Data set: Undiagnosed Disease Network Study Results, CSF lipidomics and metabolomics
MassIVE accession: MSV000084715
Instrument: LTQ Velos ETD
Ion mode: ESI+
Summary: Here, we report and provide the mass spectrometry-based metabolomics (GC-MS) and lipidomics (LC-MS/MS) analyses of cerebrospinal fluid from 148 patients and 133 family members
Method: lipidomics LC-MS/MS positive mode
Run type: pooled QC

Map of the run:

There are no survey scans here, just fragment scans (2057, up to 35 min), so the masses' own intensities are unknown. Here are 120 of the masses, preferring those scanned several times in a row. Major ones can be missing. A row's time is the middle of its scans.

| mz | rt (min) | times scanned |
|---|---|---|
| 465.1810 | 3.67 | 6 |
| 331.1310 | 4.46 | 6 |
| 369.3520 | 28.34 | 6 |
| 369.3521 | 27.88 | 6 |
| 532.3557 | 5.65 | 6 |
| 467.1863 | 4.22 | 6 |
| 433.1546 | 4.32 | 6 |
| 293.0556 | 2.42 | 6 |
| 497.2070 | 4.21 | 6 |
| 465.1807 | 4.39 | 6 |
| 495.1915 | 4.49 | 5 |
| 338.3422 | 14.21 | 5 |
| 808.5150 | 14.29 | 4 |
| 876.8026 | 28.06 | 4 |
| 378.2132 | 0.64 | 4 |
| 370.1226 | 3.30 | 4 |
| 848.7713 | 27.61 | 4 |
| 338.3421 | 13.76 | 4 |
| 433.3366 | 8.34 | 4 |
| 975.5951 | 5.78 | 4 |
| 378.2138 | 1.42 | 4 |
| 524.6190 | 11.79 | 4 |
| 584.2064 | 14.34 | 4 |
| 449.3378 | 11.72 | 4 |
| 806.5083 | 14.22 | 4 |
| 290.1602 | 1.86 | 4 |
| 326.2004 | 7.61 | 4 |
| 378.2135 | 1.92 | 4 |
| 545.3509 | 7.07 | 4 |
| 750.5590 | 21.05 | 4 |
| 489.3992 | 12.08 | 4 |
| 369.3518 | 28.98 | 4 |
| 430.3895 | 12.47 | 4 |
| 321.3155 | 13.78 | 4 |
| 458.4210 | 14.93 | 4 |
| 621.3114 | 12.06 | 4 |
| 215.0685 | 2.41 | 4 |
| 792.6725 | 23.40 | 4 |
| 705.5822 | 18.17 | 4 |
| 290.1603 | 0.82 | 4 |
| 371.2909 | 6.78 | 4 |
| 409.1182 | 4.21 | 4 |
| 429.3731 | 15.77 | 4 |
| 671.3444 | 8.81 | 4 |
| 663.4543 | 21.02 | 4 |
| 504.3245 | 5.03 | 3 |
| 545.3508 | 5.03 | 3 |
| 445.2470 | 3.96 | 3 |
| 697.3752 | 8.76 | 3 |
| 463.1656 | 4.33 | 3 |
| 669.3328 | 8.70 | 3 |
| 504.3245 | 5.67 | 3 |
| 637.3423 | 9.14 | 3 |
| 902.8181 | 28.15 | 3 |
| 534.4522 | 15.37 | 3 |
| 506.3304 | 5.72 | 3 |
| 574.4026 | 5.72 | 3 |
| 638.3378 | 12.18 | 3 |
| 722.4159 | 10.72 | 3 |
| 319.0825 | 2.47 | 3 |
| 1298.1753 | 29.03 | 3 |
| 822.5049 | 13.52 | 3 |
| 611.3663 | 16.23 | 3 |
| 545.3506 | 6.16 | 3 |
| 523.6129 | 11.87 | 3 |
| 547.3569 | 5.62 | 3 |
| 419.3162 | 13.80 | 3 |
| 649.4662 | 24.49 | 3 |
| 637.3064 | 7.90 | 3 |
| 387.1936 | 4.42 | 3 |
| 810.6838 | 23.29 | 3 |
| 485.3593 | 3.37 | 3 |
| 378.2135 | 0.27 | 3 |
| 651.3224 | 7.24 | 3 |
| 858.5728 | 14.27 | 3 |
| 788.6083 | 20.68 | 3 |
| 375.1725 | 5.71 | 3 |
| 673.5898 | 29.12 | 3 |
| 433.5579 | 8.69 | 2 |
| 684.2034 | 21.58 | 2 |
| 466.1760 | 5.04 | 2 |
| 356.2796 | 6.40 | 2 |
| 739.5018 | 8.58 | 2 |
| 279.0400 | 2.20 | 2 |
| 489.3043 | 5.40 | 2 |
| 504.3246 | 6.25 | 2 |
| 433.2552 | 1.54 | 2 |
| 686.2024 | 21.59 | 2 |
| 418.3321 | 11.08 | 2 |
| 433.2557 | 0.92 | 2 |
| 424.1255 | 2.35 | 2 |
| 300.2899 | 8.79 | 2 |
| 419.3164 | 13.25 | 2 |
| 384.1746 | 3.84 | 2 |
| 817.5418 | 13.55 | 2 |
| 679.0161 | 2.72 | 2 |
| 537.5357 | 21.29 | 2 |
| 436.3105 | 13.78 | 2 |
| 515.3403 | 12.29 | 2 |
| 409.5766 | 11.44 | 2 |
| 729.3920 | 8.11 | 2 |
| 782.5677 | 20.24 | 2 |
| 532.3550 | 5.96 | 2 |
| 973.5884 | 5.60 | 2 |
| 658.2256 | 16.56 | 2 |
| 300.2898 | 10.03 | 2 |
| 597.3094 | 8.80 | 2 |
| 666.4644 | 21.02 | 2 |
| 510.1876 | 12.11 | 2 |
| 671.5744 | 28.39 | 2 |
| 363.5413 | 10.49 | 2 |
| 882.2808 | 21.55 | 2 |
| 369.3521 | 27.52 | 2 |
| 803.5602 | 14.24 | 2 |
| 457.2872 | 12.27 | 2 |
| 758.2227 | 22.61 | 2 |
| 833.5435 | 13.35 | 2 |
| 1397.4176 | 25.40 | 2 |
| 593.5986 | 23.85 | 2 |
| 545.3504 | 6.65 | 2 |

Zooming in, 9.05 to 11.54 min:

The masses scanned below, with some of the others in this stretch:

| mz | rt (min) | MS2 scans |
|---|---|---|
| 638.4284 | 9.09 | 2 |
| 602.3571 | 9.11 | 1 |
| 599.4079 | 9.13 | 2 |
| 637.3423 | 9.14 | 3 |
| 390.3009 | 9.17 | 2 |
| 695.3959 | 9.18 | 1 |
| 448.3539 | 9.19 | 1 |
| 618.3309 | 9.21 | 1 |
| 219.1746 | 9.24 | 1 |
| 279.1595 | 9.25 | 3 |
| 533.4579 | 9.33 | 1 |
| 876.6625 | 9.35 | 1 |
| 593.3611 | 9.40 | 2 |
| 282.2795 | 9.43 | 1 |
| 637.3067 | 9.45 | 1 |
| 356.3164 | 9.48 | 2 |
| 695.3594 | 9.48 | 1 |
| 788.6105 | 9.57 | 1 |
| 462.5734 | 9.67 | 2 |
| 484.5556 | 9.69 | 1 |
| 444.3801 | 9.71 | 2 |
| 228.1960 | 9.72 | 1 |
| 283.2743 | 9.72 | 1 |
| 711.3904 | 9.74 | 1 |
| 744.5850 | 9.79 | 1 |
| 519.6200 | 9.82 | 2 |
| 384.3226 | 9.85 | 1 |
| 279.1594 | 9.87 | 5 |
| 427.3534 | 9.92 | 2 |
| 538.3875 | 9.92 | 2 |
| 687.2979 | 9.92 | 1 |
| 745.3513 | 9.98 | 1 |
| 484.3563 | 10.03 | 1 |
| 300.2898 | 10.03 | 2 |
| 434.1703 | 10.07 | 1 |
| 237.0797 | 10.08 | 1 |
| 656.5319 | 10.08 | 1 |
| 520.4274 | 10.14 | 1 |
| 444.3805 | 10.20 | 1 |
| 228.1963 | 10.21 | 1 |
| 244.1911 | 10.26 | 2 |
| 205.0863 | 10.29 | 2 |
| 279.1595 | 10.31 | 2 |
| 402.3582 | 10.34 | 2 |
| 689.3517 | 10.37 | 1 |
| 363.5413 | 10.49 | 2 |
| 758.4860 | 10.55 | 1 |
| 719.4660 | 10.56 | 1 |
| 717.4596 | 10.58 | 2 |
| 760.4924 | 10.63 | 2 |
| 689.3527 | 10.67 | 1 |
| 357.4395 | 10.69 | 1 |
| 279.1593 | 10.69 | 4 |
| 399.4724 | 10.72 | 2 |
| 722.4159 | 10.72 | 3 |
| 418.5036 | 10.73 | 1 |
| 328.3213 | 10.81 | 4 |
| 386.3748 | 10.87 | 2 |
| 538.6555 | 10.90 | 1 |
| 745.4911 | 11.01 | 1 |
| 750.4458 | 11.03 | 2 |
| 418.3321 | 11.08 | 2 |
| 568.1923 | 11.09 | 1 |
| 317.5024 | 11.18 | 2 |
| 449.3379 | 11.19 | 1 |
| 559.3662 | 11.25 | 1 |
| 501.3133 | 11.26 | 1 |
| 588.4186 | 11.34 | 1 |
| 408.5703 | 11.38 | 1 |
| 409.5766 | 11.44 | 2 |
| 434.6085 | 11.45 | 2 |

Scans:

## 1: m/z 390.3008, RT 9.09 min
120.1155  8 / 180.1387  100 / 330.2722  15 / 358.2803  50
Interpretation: Composition C24H40NO3+; not identified further.

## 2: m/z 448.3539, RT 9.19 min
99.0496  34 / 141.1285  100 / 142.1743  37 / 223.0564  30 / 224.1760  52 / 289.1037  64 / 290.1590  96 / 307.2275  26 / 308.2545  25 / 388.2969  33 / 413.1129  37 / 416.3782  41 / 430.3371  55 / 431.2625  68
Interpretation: Fragments: 388.2969 C23H38N3O2+, 307.2275 C19H31O3+, 224.1760 C12H22N3O+, 141.1285 C9H17O+. Best ion formula, uncertain: C26H46N3O3+. Some main peaks are unassigned, so the spectrum may be mixed.

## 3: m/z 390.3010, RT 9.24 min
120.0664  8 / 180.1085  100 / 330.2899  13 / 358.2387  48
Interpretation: Best ion formula, uncertain: C24H40NO3+. A better scan would help confirm this. Some main peaks are unassigned, so the spectrum may be mixed.

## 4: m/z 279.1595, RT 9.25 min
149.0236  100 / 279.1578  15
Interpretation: [M+H]+ of C16H22O4; a weak lead is Dibutyl phthalate, CCCCOC(=O)c1ccccc1C(=O)OCCCC or something close to it. Class: Benzene and substituted derivatives.

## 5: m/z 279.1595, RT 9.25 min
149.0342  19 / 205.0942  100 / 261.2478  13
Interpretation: Composition C16H23O4+; not identified further. A better scan would help confirm this. Some main peaks are unassigned, so the spectrum may be mixed.

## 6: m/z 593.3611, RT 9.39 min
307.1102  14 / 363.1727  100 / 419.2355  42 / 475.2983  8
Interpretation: Formula candidates: C33H54O7P+ 0.63; C38H50NaO4+ 0.09. If right, neutral C33H53O7P, [M+H]+. Under C33H54O7P+: fragment formulas: 419.2355 C24H36O4P+, 363.1727 C20H28O4P+. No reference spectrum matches.

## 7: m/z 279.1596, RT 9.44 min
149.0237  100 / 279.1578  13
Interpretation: [M+H]+ of C16H22O4; a weak lead is Dibutyl phthalate, CCCCOC(=O)c1ccccc1C(=O)OCCCC or something close to it. Class: Benzene and substituted derivatives.

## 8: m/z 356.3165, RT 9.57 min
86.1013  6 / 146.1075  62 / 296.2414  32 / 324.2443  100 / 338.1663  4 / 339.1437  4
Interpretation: Composition C21H42NO3+; not identified further. A better scan would help confirm this. Some main peaks are unassigned, so the spectrum may be mixed.

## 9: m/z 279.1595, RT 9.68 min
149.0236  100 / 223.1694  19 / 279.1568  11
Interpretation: Fragment formulas: 223.1694 C14H23O2+, 149.0236 C8H5O3+. [M+H]+ of C16H22O4; a weak lead is Dibutyl phthalate, CCCCOC(=O)c1ccccc1C(=O)OCCCC or something close to it. Class: Benzene and substituted derivatives.

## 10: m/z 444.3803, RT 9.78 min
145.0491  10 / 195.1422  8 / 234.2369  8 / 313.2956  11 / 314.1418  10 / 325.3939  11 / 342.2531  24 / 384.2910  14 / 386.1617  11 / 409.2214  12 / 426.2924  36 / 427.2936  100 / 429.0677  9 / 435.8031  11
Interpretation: Best ion formula, uncertain: C24H50N3O4+. A better scan would help confirm this. Some main peaks are unassigned, so the spectrum may be mixed.

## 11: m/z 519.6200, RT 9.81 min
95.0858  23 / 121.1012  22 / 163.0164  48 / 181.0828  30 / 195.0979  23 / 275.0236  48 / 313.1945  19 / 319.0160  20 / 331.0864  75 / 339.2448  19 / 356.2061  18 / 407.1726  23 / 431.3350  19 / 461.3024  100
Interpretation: Fragments with one fitting formula: 121.1012 C9H13+, 95.0858 C7H11+. No confident formula. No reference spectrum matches.

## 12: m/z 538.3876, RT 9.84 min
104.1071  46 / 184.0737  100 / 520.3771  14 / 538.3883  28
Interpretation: LPC 19:0, C27H56NO7P, [M+H]+; lysophosphatidylcholine by its class-specific fragments. Branching and the place of the chain on the backbone are not determined.

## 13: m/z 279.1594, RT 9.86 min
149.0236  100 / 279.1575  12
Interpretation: [M+H]+ of C16H22O4; a weak lead is Dibutyl phthalate, CCCCOC(=O)c1ccccc1C(=O)OCCCC or something close to it. Class: Benzene and substituted derivatives.

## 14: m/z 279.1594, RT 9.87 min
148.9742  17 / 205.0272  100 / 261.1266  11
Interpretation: Composition C16H23O4+; not identified further. A better scan would help confirm this. Some main peaks are unassigned, so the spectrum may be mixed.

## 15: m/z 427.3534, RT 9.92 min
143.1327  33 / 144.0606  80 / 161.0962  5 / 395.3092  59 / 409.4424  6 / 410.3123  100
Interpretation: Composition C24H47N2O4+; not identified further. A better scan would help confirm this. Some main peaks are unassigned, so the spectrum may be mixed.

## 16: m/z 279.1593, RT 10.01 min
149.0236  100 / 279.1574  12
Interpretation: [M+H]+ of C16H22O4; a weak lead is Dibutyl phthalate, CCCCOC(=O)c1ccccc1C(=O)OCCCC or something close to it. Class: Benzene and substituted derivatives.

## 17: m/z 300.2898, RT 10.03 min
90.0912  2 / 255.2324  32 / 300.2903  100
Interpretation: Fragment formulas: 255.2324 C16H31O2+, 90.0912 C4H12NO+. Composition C18H38NO2+; not identified further. Class: Fatty Acyls.

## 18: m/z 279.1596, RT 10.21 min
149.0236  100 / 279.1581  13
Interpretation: Ion C16H23O4+, likely [M+H]+ of C16H22O4; structure open. Class: Benzene and substituted derivatives. A better scan would help confirm this.
Ranked candidates for C16H22O4 [M+H]+: 0.24 Dibutyl phthalate, CCCCOC(=O)c1ccccc1C(=O)OCCCC | 0.05 Diisobutyl phthalate, CC(C)COC(=O)c1ccccc1C(=O)OCC(C)C | 0.04 Octyl hydrogen phthalate, CCCCCCCCOC(=O)c1ccccc1C(=O)O | 0.67 not listed

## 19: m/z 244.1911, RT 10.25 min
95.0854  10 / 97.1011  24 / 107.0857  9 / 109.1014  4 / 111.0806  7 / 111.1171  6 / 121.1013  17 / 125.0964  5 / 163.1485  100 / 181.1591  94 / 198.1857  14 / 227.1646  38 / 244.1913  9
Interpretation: Peaks explained: 181.1591 C12H21O+, 163.1485 C12H19+. Composition C13H26NO3+; not identified further.

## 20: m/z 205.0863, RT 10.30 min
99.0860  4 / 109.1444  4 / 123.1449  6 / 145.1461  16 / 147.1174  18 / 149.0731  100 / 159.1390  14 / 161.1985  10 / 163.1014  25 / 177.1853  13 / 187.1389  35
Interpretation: Best ion formula, uncertain: C12H13O3+. A better scan would help confirm this. Some main peaks are unassigned, so the spectrum may be mixed.

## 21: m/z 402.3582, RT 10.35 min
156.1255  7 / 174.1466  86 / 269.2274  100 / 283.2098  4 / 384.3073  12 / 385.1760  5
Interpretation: Composition C23H48NO4+; not identified further. A better scan would help confirm this.

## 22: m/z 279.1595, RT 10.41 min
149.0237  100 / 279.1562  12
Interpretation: Ion C16H23O4+, likely [M+H]+ of C16H22O4; structure open. Class: Benzene and substituted derivatives.
Ranked candidates for C16H22O4 [M+H]+: 0.30 Dibutyl phthalate, CCCCOC(=O)c1ccccc1C(=O)OCCCC | 0.07 Octyl hydrogen phthalate, CCCCCCCCOC(=O)c1ccccc1C(=O)O | 0.07 Diisobutyl phthalate, CC(C)COC(=O)c1ccccc1C(=O)OCC(C)C | 0.56 not listed

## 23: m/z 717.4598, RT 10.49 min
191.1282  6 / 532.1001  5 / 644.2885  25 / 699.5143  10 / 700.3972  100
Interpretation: Best ion formula, uncertain: C42H61N4O6+. A better scan would help confirm this. Some main peaks are unassigned, so the spectrum may be mixed.

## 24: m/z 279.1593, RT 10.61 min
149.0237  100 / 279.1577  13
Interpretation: [M+H]+ of C16H22O4; a weak lead is Dibutyl phthalate, CCCCOC(=O)c1ccccc1C(=O)OCCCC or something close to it. Class: Benzene and substituted derivatives.

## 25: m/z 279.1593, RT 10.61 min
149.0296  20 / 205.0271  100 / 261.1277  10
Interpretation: Composition C16H23O4+; not identified further. A better scan would help confirm this. Some main peaks are unassigned, so the spectrum may be mixed.

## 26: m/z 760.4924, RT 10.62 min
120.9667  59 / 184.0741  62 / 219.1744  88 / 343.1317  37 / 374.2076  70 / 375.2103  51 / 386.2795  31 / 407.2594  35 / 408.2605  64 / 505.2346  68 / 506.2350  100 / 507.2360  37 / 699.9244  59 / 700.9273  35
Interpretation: Assigned product ions: 505.2346 C27H38O7P+, 219.1744 C15H23O+. The ion is best explained as C43H71NO8P+.

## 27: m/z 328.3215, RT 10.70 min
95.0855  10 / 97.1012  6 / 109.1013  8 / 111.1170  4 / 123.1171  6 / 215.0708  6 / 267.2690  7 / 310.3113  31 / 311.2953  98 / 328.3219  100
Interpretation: Precursor loses NH3 to 311.2953, H2O to 310.3113. Assigned product ions: 311.2953 C20H39O2+, 310.3113 C20H40NO+, 109.1013 C8H13+, 95.0855 C7H11+. [M+H]+ of C20H41NO2; probably NAE 18:0, CCCCCCCCCCCCCCCCCC(=O)NCCO or a near isomer. Class: Organonitrogen compounds.

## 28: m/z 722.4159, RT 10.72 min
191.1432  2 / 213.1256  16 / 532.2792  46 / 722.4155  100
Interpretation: Assigned product ions: 532.2792 C29H39N3NaO5+, 213.1256 C13H18NaO+, 191.1432 C13H19O+. Tentatively Antioxidant TH-1790, Cc1cc(C(C)(C)C)c(O)c(C)c1Cn1c(=O)n(Cc2c(C)cc(C(C)(C)C)c(O)c2C)c(=O)n(Cc2c(C)cc(C(C)(C)C)c(O)c2C)c1=O (C42H57N3O6, [M+Na]+). Class: Benzene and substituted derivatives.
Ranked candidates for C42H57N3O6 [M+Na]+: 0.57 Antioxidant TH-1790, Cc1cc(C(C)(C)C)c(O)c(C)c1Cn1c(=O)n(Cc2c(C)cc(C(C)(C)C)c(O)c2C)c(=O)n(Cc2c(C)cc(C(C)(C)C)c(O)c2C)c1=O | 0.04 CCc1cc(Cn2c(=O)n(Cc3cc(CC)c(O)c(C(C)(C)C)c3)c(=O)n(Cc3cc(CC)c(O)c(C(C)(C)C)c3)c2=O)cc(C(C)(C)C)c1O | 0.04 CC(C)c1cc(Cn2c(=O)n(Cc3cc(C(C)C)c(O)c(C(C)C)c3)c(=O)n(Cc3cc(C(C)C)c(O)c(C(C)C)c3)c2=O)cc(C(C)C)c1O | 0.35 not listed

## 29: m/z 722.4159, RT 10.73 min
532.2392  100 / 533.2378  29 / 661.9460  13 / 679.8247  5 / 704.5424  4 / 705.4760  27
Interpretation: Best ion formula, uncertain: C42H57N3NaO6+. A better scan would help confirm this.

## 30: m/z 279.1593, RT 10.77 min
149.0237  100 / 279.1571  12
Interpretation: [M+H]+ of C16H22O4; a weak lead is Dibutyl phthalate, CCCCOC(=O)c1ccccc1C(=O)OCCCC or something close to it. Class: Benzene and substituted derivatives.

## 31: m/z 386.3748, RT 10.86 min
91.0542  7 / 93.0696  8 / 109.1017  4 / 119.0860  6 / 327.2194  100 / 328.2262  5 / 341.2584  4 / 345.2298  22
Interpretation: Fragments with one fitting formula: 119.0860 C9H11+, 93.0696 C7H9+, 91.0542 C7H7+. No confident formula. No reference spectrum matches.

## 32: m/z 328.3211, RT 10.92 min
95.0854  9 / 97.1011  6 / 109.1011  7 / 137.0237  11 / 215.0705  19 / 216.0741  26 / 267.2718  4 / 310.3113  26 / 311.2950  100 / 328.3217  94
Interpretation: Precursor loses NH3 to 311.2950, H2O to 310.3113. Assigned ions: 311.2950 C20H39O2+, 310.3113 C20H40NO+, 109.1011 C8H13+, 97.1011 C7H13+, 95.0854 C7H11+. [M+H]+ of C20H41NO2; probably NAE 18:0, CCCCCCCCCCCCCCCCCC(=O)NCCO or a near isomer. Class: Organonitrogen compounds.

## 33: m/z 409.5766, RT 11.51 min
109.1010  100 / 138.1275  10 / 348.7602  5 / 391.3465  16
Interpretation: Fragments with one fitting formula: 138.1275 C9H16N+, 109.1010 C8H13+. No confident formula. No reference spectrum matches.

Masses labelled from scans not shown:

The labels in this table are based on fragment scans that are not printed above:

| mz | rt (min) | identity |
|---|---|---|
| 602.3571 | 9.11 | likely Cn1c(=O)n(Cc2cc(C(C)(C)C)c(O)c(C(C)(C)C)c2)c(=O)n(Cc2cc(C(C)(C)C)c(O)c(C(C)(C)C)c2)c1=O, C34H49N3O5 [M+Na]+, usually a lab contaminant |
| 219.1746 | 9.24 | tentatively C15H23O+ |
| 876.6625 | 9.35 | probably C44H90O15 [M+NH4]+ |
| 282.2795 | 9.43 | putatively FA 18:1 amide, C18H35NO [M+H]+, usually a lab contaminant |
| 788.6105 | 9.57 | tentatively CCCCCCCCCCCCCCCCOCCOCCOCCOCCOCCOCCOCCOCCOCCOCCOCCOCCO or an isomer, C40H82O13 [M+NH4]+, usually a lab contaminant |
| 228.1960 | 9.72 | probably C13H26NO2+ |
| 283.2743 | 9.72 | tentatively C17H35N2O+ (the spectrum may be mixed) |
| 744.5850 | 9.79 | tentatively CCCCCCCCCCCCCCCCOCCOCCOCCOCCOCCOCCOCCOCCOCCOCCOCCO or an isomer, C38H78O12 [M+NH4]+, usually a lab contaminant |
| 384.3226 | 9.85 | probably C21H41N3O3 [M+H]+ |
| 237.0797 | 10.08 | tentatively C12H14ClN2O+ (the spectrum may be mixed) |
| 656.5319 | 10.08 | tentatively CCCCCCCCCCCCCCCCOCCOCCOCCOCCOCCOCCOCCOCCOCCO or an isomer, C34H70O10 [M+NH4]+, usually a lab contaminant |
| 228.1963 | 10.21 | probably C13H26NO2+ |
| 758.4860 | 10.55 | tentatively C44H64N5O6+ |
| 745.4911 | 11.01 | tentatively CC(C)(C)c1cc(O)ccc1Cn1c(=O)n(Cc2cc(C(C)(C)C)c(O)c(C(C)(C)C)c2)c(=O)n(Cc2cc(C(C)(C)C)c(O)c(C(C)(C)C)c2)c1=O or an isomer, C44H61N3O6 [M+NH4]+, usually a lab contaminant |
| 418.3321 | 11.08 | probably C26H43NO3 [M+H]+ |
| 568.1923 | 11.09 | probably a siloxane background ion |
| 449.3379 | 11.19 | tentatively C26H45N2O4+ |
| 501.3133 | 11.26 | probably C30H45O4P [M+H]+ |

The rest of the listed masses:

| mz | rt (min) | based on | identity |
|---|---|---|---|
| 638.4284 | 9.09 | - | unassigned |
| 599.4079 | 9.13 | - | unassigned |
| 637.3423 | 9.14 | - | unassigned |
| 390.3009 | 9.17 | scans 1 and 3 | C24H40NO3+ |
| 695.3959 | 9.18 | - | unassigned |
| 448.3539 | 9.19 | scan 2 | tentatively C26H46N3O3+ (the spectrum may be mixed) |
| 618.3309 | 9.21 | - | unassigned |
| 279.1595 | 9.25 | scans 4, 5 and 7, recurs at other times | tentatively Dibutyl phthalate or an isomer, C16H22O4 [M+H]+, usually a lab contaminant (perhaps background, or a peak's tail) |
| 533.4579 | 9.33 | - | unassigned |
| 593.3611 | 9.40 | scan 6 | unassigned |
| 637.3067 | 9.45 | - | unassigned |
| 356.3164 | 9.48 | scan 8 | probably C21H42NO3+ (the spectrum may be mixed) |
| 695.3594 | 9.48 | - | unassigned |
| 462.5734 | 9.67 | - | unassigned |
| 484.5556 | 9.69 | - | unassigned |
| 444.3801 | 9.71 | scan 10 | tentatively C24H50N3O4+ (the spectrum may be mixed) |
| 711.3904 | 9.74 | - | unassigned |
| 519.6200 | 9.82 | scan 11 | unassigned |
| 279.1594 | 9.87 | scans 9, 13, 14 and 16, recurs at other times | tentatively Dibutyl phthalate or an isomer, C16H22O4 [M+H]+, usually a lab contaminant (perhaps background, or a peak's tail) |
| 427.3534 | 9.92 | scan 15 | probably C24H47N2O4+ (the spectrum may be mixed) |
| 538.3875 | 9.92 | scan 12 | LPC 19:0, C27H56NO7P [M+H]+ |
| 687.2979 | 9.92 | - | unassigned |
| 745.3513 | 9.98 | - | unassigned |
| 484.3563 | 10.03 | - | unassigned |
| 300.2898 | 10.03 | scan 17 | C18H38NO2+ |
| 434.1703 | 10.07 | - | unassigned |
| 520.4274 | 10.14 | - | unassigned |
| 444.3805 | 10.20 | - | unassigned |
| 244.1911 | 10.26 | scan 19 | C13H26NO3+ |
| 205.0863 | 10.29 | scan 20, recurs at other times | tentatively C12H13O3+ (the spectrum may be mixed) (perhaps background, or a peak's tail) |
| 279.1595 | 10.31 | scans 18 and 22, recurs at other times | probably C16H22O4 [M+H]+ (perhaps background, or a peak's tail) |
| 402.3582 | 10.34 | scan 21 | probably C23H48NO4+ |
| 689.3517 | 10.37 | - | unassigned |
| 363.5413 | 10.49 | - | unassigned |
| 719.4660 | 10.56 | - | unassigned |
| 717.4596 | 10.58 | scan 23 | tentatively C42H61N4O6+ (the spectrum may be mixed) |
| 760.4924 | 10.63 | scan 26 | C43H71NO8P+ |
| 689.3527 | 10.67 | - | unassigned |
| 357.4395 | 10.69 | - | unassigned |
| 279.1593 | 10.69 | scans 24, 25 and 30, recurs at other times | tentatively Dibutyl phthalate or an isomer, C16H22O4 [M+H]+, usually a lab contaminant (perhaps background, or a peak's tail) |
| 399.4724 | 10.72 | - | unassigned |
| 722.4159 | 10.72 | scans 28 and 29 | tentatively Antioxidant TH-1790, C42H57N3O6 [M+Na]+, usually a lab contaminant |
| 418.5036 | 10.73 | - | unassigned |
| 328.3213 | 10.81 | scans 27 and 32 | likely NAE 18:0 or an isomer, C20H41NO2 [M+H]+ |
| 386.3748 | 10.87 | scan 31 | unassigned |
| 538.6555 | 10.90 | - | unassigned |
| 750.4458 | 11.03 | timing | probably [M+Na]+ of the molecule that gives 745.4911 (C44H61N3O6), usually a lab contaminant |
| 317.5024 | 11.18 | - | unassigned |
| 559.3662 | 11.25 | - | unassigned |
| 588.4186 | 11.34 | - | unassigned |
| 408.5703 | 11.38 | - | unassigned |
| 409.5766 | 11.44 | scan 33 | unassigned |
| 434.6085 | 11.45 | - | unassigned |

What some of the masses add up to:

- At 11.01 min, 2 masses probably come from one molecule, tentatively CC(C)(C)c1cc(O)ccc1Cn1c(=O)n(Cc2cc(C(C)(C)C)c(O)c(C(C)(C)C)c2)c(=O)n(Cc2cc(C(C)(C)C)c(O)c(C(C)(C)C)c2)c1=O or an isomer (C44H61N3O6), usually a lab contaminant: 745.4911 [M+NH4]+ and 750.4458 [M+Na]+.